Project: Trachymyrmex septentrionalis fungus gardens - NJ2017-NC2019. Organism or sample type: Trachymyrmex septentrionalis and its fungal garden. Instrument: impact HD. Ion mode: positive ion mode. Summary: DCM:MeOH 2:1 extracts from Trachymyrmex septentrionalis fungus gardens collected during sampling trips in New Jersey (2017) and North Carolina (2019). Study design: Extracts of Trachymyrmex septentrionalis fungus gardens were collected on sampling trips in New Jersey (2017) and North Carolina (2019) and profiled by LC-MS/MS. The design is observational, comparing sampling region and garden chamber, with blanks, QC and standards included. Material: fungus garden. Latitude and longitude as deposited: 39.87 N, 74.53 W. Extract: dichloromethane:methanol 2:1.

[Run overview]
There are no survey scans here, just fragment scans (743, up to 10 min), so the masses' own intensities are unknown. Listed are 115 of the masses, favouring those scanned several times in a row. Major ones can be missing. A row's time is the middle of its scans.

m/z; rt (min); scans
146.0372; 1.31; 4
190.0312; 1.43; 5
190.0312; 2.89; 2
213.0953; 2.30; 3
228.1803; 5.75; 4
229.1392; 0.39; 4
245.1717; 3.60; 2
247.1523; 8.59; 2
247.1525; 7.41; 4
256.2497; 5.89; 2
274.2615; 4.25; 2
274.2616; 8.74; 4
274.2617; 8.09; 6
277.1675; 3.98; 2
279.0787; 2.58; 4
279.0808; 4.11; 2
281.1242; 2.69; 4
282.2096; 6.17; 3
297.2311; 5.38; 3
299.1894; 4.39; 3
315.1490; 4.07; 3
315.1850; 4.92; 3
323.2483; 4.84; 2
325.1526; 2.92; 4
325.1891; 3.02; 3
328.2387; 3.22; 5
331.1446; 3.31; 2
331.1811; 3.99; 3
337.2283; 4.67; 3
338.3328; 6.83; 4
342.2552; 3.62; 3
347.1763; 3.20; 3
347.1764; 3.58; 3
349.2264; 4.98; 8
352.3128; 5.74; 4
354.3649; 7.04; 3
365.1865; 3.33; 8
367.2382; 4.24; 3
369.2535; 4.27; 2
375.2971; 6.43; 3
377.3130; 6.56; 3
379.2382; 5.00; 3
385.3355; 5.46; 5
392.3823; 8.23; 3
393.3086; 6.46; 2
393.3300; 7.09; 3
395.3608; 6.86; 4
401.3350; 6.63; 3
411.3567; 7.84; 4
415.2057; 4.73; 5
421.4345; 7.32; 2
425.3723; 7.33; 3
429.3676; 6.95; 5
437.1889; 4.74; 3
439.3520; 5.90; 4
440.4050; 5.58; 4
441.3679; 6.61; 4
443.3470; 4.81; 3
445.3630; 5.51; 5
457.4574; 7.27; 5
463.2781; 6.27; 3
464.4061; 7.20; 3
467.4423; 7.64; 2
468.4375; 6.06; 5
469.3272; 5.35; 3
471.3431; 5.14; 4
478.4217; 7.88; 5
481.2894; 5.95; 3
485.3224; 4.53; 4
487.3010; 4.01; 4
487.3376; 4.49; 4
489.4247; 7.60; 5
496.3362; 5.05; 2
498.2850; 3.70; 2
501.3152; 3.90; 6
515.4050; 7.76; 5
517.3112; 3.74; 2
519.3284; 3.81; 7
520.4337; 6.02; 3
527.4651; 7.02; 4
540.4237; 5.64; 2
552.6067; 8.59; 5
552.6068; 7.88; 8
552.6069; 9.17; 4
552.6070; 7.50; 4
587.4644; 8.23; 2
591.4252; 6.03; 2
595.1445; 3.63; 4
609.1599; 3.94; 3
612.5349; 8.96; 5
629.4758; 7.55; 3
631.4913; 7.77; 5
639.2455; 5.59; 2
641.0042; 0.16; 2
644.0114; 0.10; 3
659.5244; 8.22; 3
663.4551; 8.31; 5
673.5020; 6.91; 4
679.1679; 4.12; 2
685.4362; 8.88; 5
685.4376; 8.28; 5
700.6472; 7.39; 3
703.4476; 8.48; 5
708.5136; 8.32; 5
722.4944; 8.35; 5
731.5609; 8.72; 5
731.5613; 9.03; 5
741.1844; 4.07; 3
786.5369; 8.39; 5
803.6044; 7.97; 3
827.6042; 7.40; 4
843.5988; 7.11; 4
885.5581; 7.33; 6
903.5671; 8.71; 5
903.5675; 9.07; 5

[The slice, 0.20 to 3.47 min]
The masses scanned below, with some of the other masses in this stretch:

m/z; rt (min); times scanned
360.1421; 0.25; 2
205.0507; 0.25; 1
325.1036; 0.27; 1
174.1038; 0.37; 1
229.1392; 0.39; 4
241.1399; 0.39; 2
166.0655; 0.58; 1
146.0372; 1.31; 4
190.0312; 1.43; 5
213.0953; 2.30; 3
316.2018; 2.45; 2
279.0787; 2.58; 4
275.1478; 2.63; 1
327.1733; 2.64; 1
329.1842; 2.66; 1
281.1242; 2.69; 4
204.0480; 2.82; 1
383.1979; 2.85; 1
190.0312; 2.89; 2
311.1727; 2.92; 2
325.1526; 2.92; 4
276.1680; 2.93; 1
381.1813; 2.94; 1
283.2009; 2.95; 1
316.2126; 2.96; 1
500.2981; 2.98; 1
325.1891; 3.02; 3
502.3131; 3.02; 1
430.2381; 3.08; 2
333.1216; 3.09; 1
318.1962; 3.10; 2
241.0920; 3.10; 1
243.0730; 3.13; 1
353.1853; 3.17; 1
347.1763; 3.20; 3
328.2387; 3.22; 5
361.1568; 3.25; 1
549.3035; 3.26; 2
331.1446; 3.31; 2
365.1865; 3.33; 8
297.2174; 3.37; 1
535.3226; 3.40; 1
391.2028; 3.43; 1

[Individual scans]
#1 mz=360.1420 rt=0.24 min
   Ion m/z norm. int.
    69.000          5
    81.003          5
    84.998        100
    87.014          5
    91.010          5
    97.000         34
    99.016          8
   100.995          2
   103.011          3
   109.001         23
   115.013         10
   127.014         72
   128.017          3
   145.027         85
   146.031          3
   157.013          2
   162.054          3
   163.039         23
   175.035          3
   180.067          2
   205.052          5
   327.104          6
Candidate ion formulas, none certain: C15H26N3O3S2+ 0.09.

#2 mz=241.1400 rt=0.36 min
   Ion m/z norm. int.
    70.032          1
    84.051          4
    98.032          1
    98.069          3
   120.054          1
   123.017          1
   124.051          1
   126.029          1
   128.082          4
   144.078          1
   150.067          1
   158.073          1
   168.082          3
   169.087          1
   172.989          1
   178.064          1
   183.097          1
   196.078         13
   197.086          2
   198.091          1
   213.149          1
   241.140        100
Fragments with one fitting formula: 128.082 C5H10N3O+, 124.051 C5H6N3O+.

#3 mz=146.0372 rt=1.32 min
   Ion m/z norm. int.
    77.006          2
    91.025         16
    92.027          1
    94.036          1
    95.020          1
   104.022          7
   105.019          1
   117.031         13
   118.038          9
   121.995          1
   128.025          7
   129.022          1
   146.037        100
Losses from the precursor: H2O to 128.025.

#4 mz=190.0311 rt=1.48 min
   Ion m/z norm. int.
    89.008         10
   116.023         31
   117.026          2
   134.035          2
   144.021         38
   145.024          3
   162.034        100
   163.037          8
Reads as calcium adduct ion (CaC6H13NOCl+).

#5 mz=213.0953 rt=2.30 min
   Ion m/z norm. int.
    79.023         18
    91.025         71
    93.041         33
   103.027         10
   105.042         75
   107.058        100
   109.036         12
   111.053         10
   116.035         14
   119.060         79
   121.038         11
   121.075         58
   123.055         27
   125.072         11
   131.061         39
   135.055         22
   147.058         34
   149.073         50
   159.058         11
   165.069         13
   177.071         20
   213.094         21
Not annotated.

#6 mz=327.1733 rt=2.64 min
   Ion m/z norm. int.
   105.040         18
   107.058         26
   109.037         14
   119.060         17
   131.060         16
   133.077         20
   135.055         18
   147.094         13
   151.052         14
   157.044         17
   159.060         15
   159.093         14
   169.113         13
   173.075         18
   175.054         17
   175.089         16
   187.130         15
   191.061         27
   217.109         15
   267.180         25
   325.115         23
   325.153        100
Fragments with one fitting formula: 119.060 C7H7N2+.

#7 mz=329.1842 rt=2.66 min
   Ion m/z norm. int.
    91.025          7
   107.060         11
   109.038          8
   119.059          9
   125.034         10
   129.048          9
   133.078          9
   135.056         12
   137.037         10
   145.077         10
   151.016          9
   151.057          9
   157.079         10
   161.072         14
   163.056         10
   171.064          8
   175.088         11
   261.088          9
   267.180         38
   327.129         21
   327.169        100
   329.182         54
Ion formula probably C17H26N2NaO3+. This scan alone may not settle the call.

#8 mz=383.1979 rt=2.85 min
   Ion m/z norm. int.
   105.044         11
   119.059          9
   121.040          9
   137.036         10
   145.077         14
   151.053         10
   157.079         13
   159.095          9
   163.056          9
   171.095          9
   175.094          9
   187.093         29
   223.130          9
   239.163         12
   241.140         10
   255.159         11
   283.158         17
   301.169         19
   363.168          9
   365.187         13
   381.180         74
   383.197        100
Ion formula probably C22H27N2O4+. This scan alone may not settle the call.

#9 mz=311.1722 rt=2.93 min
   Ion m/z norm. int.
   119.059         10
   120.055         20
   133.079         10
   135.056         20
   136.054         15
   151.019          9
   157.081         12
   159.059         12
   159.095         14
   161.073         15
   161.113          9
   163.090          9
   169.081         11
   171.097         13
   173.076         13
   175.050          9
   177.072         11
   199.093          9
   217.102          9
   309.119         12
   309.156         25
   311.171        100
No confident match or formula.

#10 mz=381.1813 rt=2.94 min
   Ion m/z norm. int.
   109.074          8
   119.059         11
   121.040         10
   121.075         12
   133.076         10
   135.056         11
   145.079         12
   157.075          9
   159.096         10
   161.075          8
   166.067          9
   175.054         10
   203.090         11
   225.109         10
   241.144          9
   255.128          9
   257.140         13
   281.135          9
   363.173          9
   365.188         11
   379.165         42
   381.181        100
Ion C22H25N2O4+, likely [M+H]+ of C22H24N2O4; structure open.

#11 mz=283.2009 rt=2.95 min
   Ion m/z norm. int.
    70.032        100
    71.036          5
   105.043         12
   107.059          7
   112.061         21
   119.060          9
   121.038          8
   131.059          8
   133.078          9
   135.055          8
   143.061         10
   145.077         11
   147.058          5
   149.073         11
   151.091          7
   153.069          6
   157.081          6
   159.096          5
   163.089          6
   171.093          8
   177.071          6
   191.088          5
Not annotated.

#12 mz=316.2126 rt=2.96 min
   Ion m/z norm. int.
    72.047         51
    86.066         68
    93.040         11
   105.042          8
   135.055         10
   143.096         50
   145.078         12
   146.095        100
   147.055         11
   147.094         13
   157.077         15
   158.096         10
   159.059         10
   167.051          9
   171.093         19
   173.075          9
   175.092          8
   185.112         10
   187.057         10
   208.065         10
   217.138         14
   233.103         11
Not annotated.

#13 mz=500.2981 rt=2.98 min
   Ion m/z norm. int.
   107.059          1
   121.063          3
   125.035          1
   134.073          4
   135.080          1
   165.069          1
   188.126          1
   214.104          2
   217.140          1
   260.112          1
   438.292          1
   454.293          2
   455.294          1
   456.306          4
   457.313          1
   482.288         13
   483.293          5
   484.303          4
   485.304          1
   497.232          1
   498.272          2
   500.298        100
Fragments with one fitting formula: 135.080 C9H11O+, 125.035 C5H5N2O2+.

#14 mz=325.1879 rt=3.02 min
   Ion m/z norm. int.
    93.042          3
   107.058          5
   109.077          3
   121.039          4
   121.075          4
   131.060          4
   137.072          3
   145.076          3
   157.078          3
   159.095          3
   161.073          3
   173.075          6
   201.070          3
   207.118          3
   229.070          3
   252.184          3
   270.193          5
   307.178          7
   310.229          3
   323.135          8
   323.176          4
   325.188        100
Fragments with one fitting formula: 131.060 C8H7N2+.

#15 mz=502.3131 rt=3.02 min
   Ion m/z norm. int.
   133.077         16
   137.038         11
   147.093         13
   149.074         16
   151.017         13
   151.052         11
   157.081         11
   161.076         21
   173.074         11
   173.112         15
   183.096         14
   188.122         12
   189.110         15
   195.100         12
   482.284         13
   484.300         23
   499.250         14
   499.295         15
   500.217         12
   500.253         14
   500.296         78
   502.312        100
Unassigned.

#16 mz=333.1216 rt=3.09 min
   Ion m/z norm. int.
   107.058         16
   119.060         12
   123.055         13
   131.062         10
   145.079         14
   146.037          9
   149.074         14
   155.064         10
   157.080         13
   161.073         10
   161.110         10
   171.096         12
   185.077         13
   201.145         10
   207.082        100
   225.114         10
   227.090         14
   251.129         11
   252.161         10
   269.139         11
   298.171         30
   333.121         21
Fragments with one fitting formula: 123.055 C6H7N2O+.

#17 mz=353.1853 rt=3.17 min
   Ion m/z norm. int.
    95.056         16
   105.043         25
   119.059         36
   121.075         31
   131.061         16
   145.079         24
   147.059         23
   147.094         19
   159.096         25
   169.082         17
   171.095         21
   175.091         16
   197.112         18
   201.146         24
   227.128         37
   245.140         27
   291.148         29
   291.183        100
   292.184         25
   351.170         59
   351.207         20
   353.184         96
Ion formula probably C21H25N2O3+. This scan alone may not settle the call.

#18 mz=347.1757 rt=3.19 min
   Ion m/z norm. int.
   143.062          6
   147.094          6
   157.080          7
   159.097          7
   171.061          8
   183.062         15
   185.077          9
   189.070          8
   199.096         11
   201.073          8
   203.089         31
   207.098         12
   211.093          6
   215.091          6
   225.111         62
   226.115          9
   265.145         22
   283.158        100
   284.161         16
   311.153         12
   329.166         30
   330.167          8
Ion formula probably C22H23N2O2+. Another ion of the same compound would help confirm this.

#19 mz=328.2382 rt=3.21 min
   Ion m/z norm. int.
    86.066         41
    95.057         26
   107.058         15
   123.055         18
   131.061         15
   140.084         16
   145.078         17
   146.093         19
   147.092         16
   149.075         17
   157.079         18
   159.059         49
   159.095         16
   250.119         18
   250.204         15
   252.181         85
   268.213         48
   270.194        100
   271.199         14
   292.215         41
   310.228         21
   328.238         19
Losses from the precursor: H2O to 310.228. Fragments with one fitting formula: 131.061 C8H7N2+, 123.055 C6H7N2O+.

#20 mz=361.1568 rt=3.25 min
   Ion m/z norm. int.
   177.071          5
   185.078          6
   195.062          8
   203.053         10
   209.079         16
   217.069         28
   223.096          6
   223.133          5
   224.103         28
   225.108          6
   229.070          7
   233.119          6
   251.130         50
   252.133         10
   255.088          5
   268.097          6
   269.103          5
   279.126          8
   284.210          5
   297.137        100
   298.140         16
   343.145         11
Ion C19H22FN2O4+, likely [M+H]+ of C19H21FN2O4; structure open. This scan alone may not settle the call.
Structure candidates for C19H21FN2O4 [M+H]+, most likely first:
- nadifloxacin, CC1CCc2c(N3CCC(O)CC3)c(F)cc3c(=O)c(C(=O)O)cn1c23 (25%)
- CC1C(=O)Cc2c(N3CCC(O)CC3)c(F)cc3c2N1C=CC3C(=O)O (5%)
- other (70%)
Peak assignments:
- 223.096: C12H15O4+
- 223.133: C13H19O3+
- 233.119: C11H18FO4+
- 251.130: C17H17NO+•
- 268.097: C16H14NO3+
- 297.137: C15H20FNO4+•
- 343.145: C19H20FN2O3+

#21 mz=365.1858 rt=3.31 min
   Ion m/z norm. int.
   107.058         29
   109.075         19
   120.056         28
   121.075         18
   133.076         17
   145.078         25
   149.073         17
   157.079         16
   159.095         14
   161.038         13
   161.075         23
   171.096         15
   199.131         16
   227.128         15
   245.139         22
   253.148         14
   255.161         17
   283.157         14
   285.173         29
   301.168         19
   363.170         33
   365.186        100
Ion formula probably C22H25N2O3+. This scan alone may not settle the call.

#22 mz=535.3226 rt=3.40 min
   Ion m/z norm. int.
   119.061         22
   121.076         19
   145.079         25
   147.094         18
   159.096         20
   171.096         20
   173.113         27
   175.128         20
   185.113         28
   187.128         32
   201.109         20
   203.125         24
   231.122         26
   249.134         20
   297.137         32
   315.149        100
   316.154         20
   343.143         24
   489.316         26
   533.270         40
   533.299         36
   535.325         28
Losses from the precursor: CH2O2 to 489.316. Fragments with one fitting formula: 121.076 C7H9N2+, 119.061 C7H7N2+.

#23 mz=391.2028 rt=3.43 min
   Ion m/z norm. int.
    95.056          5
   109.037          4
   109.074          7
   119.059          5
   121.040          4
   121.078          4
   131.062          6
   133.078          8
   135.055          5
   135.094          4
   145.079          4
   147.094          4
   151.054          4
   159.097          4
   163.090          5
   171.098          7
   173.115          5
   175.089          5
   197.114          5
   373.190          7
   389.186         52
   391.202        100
Ion formula probably C24H27N2O3+. This scan alone may not settle the call.

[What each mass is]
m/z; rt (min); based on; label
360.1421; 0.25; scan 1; no label
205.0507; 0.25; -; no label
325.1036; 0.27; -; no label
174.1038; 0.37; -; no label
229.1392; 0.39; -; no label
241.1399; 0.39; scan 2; no label
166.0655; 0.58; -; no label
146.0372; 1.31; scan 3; no label
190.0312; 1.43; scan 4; probably a calcium adduct ion
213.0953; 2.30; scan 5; no label
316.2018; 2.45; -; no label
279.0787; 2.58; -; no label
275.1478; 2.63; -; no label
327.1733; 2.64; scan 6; no label
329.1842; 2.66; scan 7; tentatively C17H26N2NaO3+
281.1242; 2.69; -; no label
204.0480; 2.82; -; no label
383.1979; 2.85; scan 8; tentatively C22H27N2O4+
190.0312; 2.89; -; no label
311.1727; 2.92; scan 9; no label
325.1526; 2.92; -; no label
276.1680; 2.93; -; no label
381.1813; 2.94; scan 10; probably C22H24N2O4 [M+H]+
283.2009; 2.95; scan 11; no label
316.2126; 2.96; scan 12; no label
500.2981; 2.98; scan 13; no label
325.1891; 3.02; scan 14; no label
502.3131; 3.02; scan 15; no label
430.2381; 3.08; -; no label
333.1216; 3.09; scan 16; no label
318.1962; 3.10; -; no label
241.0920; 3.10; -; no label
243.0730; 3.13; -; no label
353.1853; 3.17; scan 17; tentatively C21H25N2O3+
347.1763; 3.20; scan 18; tentatively C22H23N2O2+
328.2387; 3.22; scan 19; no label
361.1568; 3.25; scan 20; probably C19H21FN2O4 [M+H]+
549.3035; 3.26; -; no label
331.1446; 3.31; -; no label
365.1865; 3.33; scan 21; tentatively C22H25N2O3+
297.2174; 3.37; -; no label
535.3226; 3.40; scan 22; no label
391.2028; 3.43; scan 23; tentatively C24H27N2O3+